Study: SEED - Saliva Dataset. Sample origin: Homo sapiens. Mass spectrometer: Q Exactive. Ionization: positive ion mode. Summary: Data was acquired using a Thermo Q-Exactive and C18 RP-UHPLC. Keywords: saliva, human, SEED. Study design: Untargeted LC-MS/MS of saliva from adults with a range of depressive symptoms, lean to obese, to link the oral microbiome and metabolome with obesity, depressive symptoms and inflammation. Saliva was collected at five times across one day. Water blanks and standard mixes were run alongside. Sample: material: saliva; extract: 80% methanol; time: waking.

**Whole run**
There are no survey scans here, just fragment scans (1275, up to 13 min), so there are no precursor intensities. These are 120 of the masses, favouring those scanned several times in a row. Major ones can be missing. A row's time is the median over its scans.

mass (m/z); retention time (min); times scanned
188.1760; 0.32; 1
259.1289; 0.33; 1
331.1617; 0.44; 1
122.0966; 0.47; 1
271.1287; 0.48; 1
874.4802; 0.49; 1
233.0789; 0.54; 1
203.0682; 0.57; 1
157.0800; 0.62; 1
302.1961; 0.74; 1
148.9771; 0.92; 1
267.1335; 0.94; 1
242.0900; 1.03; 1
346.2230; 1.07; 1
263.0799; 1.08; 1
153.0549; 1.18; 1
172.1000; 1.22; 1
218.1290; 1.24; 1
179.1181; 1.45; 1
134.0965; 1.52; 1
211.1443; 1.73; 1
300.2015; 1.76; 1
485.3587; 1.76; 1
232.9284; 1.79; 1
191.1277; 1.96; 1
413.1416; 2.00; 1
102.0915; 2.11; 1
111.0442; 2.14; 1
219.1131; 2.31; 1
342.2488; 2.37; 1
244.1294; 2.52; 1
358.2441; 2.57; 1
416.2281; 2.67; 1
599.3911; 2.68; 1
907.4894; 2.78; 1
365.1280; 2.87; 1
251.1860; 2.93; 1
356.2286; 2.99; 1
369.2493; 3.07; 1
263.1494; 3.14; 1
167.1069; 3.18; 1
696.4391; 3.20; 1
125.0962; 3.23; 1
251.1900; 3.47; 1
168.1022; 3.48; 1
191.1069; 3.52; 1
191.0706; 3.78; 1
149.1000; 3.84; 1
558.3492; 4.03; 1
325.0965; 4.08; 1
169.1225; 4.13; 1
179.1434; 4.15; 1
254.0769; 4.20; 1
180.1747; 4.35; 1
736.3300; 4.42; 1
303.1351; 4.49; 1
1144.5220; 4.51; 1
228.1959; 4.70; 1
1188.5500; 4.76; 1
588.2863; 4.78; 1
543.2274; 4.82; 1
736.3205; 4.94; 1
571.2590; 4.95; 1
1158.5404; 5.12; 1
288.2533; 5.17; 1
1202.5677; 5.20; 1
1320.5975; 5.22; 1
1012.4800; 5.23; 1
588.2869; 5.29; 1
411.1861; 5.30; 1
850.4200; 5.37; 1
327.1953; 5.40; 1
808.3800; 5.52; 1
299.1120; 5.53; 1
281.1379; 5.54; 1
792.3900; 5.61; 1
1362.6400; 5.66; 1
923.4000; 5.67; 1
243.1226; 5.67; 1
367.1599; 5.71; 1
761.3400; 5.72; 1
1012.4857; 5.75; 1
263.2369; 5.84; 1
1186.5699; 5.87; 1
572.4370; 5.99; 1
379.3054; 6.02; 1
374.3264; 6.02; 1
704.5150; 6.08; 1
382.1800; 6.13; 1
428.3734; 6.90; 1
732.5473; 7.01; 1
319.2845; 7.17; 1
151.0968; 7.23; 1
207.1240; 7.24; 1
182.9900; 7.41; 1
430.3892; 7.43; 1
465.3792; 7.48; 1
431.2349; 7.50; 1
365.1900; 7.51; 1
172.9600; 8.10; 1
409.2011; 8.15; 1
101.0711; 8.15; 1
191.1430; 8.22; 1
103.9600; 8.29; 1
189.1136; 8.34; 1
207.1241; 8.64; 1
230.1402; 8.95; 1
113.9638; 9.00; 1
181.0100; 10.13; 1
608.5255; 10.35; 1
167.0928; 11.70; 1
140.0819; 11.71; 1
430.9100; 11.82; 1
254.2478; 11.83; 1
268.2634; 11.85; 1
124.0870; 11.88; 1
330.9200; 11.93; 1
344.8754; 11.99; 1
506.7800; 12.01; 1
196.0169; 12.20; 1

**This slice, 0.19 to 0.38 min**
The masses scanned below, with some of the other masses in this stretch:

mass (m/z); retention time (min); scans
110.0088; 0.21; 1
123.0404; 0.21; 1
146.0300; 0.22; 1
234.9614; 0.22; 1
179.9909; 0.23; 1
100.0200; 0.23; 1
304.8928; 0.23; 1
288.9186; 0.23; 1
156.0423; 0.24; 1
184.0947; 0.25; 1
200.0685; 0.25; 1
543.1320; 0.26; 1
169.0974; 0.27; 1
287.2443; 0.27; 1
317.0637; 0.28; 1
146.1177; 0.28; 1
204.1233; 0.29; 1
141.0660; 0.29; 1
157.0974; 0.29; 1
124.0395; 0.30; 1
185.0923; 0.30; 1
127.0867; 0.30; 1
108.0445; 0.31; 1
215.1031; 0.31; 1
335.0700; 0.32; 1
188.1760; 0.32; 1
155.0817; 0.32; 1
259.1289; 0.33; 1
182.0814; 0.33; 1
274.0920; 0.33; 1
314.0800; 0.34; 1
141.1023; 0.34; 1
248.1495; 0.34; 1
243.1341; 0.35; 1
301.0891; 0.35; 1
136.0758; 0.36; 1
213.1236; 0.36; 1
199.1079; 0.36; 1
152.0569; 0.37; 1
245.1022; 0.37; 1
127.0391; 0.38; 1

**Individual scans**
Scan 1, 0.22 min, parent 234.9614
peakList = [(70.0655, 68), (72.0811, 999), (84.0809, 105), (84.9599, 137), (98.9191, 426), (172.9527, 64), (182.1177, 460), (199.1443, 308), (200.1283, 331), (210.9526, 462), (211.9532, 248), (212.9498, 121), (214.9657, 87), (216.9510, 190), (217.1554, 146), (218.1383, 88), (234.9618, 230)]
Likely inorganic or metal-containing ion. This scan alone may not settle the call. (p = 0.78)

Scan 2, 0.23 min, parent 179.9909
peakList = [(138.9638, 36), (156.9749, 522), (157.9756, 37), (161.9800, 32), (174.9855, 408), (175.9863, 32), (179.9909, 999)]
Likely inorganic or metal-containing ion. (p = 0.80)

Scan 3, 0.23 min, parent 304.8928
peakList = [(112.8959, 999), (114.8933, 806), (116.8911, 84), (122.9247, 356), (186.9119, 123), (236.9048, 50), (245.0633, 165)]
Likely inorganic or metal-containing ion. (p = 0.80)

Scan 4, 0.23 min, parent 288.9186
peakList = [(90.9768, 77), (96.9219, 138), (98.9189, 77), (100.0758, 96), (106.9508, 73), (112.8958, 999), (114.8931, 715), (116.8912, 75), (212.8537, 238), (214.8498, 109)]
Likely inorganic or metal-containing ion. (p = 0.80)

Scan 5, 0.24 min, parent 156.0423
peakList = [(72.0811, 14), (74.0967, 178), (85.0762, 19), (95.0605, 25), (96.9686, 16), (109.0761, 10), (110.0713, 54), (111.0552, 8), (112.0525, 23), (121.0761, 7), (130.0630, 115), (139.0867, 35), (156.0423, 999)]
Likely inorganic or metal-containing ion. This scan alone may not settle the call. (p = 0.78)

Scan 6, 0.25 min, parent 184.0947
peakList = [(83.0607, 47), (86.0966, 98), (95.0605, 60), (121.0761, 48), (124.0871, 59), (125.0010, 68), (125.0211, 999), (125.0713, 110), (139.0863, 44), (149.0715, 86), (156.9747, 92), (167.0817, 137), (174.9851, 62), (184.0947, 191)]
[M+Na]+ of C7H15NO3; best candidate, uncertain: Carnitine, C[N+](C)(C)CC(O)CC(=O)O. (p = 0.65).
Structure candidates, most likely first: 65% Carnitine, C[N+](C)(C)CC(O)CC(=O)O as [M+Na]+; 3% C[N+](C)(C)C(CO)CC(=O)[O-] as [M+Na]+ (in silico); 32% other
Fragment ions: 184.0947 C7H15NNaO3+ precursor; 125.0211 C4H6NaO3+ loss of C3H9N; 86.0966 C5H12N+ loss of C2H3NaO3

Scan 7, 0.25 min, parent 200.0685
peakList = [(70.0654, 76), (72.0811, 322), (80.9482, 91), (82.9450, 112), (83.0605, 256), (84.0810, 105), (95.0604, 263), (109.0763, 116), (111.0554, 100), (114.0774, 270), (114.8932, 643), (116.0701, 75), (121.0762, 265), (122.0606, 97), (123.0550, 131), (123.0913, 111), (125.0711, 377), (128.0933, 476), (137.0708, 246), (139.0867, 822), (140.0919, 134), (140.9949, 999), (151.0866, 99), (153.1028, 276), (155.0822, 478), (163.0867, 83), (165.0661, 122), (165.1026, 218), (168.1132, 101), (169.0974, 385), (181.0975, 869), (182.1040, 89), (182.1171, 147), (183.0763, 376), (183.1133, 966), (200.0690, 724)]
Appears at about the same time as scan 6, and the two masses fit one molecule, C7H15NO3, as [M+Na]+ there and [M+K]+ here. That would make the ion C7H15KNO3+.

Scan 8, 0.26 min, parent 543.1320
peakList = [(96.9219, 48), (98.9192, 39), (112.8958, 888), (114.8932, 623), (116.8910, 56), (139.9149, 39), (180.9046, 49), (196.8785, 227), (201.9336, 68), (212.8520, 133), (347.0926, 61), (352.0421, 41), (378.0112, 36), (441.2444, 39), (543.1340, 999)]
Composition C21H28NaO15+; not identified further. This scan alone may not settle the call. Some main peaks are unassigned, so the spectrum may be mixed.

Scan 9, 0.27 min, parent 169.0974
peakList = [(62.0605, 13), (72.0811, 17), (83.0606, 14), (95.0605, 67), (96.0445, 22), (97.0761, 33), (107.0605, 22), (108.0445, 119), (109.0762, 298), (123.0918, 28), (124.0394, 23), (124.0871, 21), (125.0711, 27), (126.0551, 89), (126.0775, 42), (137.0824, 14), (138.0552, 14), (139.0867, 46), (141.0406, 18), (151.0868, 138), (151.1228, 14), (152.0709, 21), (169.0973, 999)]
Composition C8H13N2O2+; not identified further. (p = 0.99).
Fragment ions: 169.0973 C8H13N2O2+ precursor; 152.0709 C8H10NO2+ loss of NH3; 151.0868 C8H11N2O+ loss of H2O; 139.0867 C7H11N2O+ loss of CH2O; 138.0552 C7H8NO2+ loss of CH5N; 126.0551 C6H8NO2+ loss of C2H5N; 125.0711 C6H9N2O+ loss of C2H4O; 124.0394 C6H6NO2+ loss of C2H7N; 123.0918 C7H11N2+ loss of CH2O2; 109.0762 C6H9N2+ loss of C2H4O2; 108.0445 C6H6NO+ loss of C2H7NO; 107.0605 C6H7N2+ loss of C2H6O2; 97.0761 C5H9N2+ loss of C3H4O2; 96.0445 C5H6NO+ loss of C3H7NO; 95.0605 C5H7N2+ loss of C3H6O2; 83.0606 C4H7N2+ loss of C4H6O2; 72.0811 C4H10N+ loss of C4H3NO2; 62.0605 C2H8NO+

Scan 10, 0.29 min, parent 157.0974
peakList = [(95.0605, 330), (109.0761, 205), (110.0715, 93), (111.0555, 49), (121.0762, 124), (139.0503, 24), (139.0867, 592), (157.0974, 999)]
Composition C7H13N2O2+; not identified further. (p = 0.99).
Fragment ions: 157.0974 C7H13N2O2+ precursor; 139.0867 C7H11N2O+ loss of H2O; 121.0762 C7H9N2+ loss of 2 H2O; 111.0555 C5H7N2O+ loss of C2H6O; 109.0761 C6H9N2+ loss of CH4O2; 95.0605 C5H7N2+ loss of C2H6O2

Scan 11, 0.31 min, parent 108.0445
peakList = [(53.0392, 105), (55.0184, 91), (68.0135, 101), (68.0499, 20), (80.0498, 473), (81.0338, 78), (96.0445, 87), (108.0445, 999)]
Composition C6H6NO+; not identified further. (p = 0.99).
Fragment ions: 108.0445 C6H6NO+ precursor; 81.0338 C5H5O+ loss of HCN; 80.0498 C5H6N+ loss of CO; 68.0135 C3H2NO+ loss of C3H4; 55.0184 C3H3O+ loss of C3H3N; 53.0392 C4H5+ loss of C2HNO

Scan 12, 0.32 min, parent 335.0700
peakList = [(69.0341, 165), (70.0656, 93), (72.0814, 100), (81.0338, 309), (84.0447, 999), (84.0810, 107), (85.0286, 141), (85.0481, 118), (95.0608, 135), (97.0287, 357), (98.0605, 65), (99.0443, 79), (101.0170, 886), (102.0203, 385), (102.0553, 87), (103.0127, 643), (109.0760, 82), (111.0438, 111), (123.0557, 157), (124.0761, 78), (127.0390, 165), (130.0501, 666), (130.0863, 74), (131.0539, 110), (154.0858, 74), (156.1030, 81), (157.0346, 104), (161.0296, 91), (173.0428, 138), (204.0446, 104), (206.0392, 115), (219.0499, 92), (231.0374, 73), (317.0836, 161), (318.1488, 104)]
By mass alone: 130.0863 C6H12NO2+, 130.0501 C5H8NO3+, 127.0390 C6H7O3+, 124.0761 C7H10NO+, 123.0557 C6H7N2O+, 109.0760 C6H9N2+, 102.0553 C4H8NO2+, 99.0443 C5H7O2+, 98.0605 C5H8NO+, 97.0287 C5H5O2+, 95.0608 C5H7N2+, 85.0286 C4H5O2+, 84.0810 C5H10N+, 84.0447 C4H6NO+, 81.0338 C5H5O+, 72.0814 C4H10N+, 70.0656 C4H8N+, 69.0341 C4H5O+. Often a marker: 84.0447 (glutamate or glutamine fragment); isomers are possible. Ranked ion formulas (unconfirmed): C15H15N2O5S+, score 0.30.

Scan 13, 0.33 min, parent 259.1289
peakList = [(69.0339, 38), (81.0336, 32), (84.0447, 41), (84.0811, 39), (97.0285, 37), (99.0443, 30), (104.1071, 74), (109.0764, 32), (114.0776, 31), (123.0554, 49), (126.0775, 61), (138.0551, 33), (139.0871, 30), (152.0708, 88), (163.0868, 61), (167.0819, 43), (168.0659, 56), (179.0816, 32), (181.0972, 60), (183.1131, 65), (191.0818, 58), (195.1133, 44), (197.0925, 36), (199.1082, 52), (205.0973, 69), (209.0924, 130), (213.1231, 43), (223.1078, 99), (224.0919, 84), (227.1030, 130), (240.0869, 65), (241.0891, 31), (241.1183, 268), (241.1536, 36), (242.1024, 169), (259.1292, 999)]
C11H19N2O5+; most likely C11H18N2O5 as [M+H]+. No structure assigned. (p = 0.84).
Fragment ions: 259.1292 C11H19N2O5+ precursor; 242.1024 C11H16NO5+ loss of NH3; 241.1183 C11H17N2O4+ loss of H2O; 227.1030 C10H15N2O4+ loss of CH4O; 224.0919 C11H14NO4+ loss of H2O + NH3; 223.1078 C11H15N2O3+ loss of 2 H2O; 213.1231 C10H17N2O3+ loss of CH2O2; 209.0924 C10H13N2O3+; 205.0973 C11H13N2O2+ loss of 3 H2O; 199.1082 C9H15N2O3+ loss of C2H4O2; 197.0925 C9H13N2O3+ loss of C2H6O2; 195.1133 C10H15N2O2+ loss of CH2O2 + H2O; 191.0818 C10H11N2O2+; 183.1131 C9H15N2O2+ loss of C2H4O3; 181.0972 C9H13N2O2+ loss of C2H6O3; 179.0816 C9H11N2O2+; 168.0659 C8H10NO3+ loss of C3H9NO2; 167.0819 C8H11N2O2+ loss of C3H8O3; 163.0868 C9H11N2O+; 152.0708 C8H10NO2+; 139.0871 C7H11N2O+; 138.0551 C7H8NO2+; 123.0554 C6H7N2O+; 109.0764 C6H9N2+; 104.1071 C5H14NO+; 99.0443 C5H7O2+; 97.0285 C5H5O2+; 84.0811 C5H10N+; 84.0447 C4H6NO+; 81.0336 C5H5O+; 69.0339 C4H5O+

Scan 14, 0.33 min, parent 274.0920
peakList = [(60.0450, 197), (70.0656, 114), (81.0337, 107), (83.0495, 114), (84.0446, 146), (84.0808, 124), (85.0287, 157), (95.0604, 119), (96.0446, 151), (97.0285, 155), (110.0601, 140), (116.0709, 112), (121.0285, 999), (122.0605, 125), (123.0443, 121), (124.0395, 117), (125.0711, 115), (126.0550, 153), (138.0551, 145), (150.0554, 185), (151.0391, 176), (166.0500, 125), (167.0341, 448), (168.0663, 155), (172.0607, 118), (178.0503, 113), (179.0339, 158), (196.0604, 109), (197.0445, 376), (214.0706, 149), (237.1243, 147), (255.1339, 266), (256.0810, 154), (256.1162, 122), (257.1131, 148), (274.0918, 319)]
Composition C11H16NO7+; not identified further. (p = 1.00).
Fragment ions: 274.0918 C11H16NO7+ precursor; 256.0810 C11H14NO6+ loss of H2O; 214.0706 C9H12NO5+ loss of C2H4O2; 197.0445 C9H9O5+ loss of C2H7NO2; 196.0604 C9H10NO4+ loss of C2H6O3; 179.0339 C9H7O4+; 178.0503 C9H8NO3+; 172.0607 C7H10NO4+; 168.0663 C8H10NO3+; 167.0341 C8H7O4+; 166.0500 C8H8NO3+; 151.0391 C8H7O3+; 150.0554 C8H8NO2+; 138.0551 C7H8NO2+; 126.0550 C6H8NO2+; 124.0395 C6H6NO2+; 123.0443 C7H7O2+; 122.0605 C7H8NO+; 121.0285 C7H5O2+; 116.0709 C5H10NO2+; 110.0601 C6H8NO+; 97.0285 C5H5O2+; 96.0446 C5H6NO+; 85.0287 C4H5O2+; 84.0808 C5H10N+; 84.0446 C4H6NO+; 83.0495 C5H7O+; 81.0337 C5H5O+; 70.0656 C4H8N+; 60.0450 C2H6NO+

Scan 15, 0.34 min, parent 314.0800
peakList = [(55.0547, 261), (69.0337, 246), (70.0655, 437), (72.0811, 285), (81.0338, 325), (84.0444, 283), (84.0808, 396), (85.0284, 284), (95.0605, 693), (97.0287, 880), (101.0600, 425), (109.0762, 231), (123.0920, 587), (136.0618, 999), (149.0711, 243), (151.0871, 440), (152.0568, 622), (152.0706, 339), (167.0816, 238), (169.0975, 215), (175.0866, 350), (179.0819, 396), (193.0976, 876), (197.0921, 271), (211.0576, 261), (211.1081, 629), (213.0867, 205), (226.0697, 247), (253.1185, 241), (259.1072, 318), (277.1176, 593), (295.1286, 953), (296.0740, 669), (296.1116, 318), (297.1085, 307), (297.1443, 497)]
By mass alone: 169.0975 C8H13N2O2+, 167.0816 C8H11N2O2+, 152.0706 C8H10NO2+, 151.0871 C8H11N2O+, 136.0618 C5H6N5+, 123.0920 C7H11N2+, 109.0762 C6H9N2+, 101.0600 C5H9O2+, 97.0287 C5H5O2+, 95.0605 C5H7N2+, 85.0284 C4H5O2+, 84.0808 C5H10N+, 84.0444 C4H6NO+, 81.0338 C5H5O+, 72.0811 C4H10N+, 70.0655 C4H8N+, 69.0337 C4H5O+, 55.0547 C4H7+. Often a marker: 136.0618 (protonated adenine), 84.0808 (lysine or pipecolate immonium), 84.0444 (glutamate or glutamine fragment); isomers are possible.

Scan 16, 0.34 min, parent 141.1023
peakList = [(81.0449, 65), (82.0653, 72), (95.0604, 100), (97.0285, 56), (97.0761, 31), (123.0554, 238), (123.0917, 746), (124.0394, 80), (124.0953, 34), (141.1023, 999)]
C7H13N2O+; most likely C7H12N2O as [M+H]+. No structure assigned. (p = 0.96).
Fragment ions: 141.1023 C7H13N2O+ precursor; 123.0917 C7H11N2+ loss of H2O; 97.0761 C5H9N2+ loss of C2H4O; 95.0604 C5H7N2+ loss of C2H6O; 82.0653 C5H8N+ loss of C2H5NO; 81.0449 C4H5N2+ loss of C3H8O

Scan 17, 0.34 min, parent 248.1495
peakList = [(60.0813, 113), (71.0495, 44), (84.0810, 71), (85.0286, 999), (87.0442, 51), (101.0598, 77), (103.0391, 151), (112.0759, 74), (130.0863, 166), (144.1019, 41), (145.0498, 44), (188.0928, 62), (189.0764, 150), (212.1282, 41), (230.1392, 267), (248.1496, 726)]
CAR 4:0;O, C11H21NO5, [M+H]+; acylcarnitine by its class-specific fragments. The places of the oxygens and of any double bond are not determined.
Fragment ions: 248.1496 C11H22NO5+ precursor; 230.1392 C11H20NO4+ loss of H2O; 212.1282 C11H18NO3+ loss of 2 H2O; 189.0764 C8H13O5+ loss of C3H9N; 188.0928 C8H14NO4+ loss of C3H8O; 145.0498 C6H9O4+; 144.1019 C7H14NO2+; 130.0863 C6H12NO2+; 112.0759 C6H10NO+; 103.0391 C4H7O3+; 101.0598 C5H9O2+; 87.0442 C4H7O2+; 85.0286 C4H5O2+; 84.0810 C5H10N+; 71.0495 C4H7O+; 60.0813 C3H10N+

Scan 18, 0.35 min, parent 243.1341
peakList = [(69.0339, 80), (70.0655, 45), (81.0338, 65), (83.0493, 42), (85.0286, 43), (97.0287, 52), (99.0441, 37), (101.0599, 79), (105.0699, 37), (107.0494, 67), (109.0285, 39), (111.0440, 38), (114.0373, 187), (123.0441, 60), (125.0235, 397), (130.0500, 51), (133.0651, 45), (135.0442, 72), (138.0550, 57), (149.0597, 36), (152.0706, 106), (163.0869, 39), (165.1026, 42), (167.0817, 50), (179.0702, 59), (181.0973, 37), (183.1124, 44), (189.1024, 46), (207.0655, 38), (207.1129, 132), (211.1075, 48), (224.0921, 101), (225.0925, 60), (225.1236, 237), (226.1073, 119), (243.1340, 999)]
Composition C11H19N2O4+; not identified further. (p = 0.99).
Fragment ions: 243.1340 C11H19N2O4+ precursor; 226.1073 C11H16NO4+ loss of NH3; 225.1236 C11H17N2O3+ loss of H2O; 211.1075 C10H15N2O3+ loss of CH4O; 207.1129 C11H15N2O2+ loss of 2 H2O; 189.1024 C11H13N2O+ loss of 3 H2O; 183.1124 C9H15N2O2+ loss of C2H4O2; 181.0973 C9H13N2O2+ loss of C2H6O2; 179.0702 C10H11O3+; 167.0817 C8H11N2O2+ loss of C3H8O2; 165.1026 C9H13N2O+ loss of C2H6O3; 163.0869 C9H11N2O+; 152.0706 C8H10NO2+ loss of C3H9NO2; 149.0597 C9H9O2+; 138.0550 C7H8NO2+; 135.0442 C8H7O2+; 133.0651 C9H9O+; 130.0500 C5H8NO3+; 125.0235 C6H5O3+; 123.0441 C7H7O2+; 111.0440 C6H7O2+; 109.0285 C6H5O2+; 107.0494 C7H7O+; 105.0699 C8H9+; 101.0599 C5H9O2+; 99.0441 C5H7O2+; 97.0287 C5H5O2+; 85.0286 C4H5O2+; 83.0493 C5H7O+; 81.0338 C5H5O+; 70.0655 C4H8N+; 69.0339 C4H5O+

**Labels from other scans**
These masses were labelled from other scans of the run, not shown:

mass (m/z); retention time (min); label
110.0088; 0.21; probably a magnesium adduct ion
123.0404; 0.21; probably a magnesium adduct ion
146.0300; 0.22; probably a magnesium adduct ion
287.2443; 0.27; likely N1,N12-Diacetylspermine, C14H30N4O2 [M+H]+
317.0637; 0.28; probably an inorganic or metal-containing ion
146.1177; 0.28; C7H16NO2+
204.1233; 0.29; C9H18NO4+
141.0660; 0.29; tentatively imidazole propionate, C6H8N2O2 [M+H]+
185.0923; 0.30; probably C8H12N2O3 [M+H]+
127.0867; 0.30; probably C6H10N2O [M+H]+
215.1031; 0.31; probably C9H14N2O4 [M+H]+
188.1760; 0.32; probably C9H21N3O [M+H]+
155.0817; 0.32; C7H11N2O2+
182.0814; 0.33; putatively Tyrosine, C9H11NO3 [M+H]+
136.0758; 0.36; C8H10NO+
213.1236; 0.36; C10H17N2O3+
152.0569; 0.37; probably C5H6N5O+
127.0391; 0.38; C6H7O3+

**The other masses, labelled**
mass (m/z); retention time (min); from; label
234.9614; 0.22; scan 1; probably an inorganic or metal-containing ion
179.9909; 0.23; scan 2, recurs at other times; probably an inorganic or metal-containing ion (perhaps background, or a peak's tail)
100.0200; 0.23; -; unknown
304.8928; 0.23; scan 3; probably an inorganic or metal-containing ion
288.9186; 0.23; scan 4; probably an inorganic or metal-containing ion
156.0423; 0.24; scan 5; probably an inorganic or metal-containing ion
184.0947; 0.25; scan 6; tentatively Carnitine, C7H15NO3 [M+Na]+
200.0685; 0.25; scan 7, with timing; probably [M+K]+ of the molecule that gives 184.0947 (tentatively Carnitine)
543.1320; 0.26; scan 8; probably C21H28NaO15+ (the spectrum may be mixed)
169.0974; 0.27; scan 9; C8H13N2O2+
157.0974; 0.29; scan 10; C7H13N2O2+
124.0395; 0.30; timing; probably [M+H-NH3]+ of the molecule that gives 141.0660 (tentatively imidazole propionate)
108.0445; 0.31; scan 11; C6H6NO+
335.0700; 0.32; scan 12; unknown
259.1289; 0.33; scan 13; probably C11H18N2O5 [M+H]+
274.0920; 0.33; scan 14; C11H16NO7+
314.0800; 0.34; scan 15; unknown
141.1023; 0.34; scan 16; probably C7H12N2O [M+H]+
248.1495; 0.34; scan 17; CAR 4:0;O, C11H21NO5 [M+H]+
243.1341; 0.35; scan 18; C11H19N2O4+
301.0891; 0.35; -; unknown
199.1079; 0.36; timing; probably [M+NH4]+ of the molecule that gives 182.0814 (putatively Tyrosine)
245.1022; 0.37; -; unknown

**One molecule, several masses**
- At 0.25 min, 2 masses probably come from one molecule, tentatively Carnitine (C7H15NO3): 184.0947 [M+Na]+ and 200.0685 [M+K]+.
- At 0.29 min, 2 masses probably come from one molecule, tentatively imidazole propionate (C6H8N2O2): 141.0660 [M+H]+ and 124.0395 [M+H-NH3]+.
- At 0.33 min, 2 masses probably come from one molecule, putatively Tyrosine (C9H11NO3): 182.0814 [M+H]+ and 199.1079 [M+NH4]+.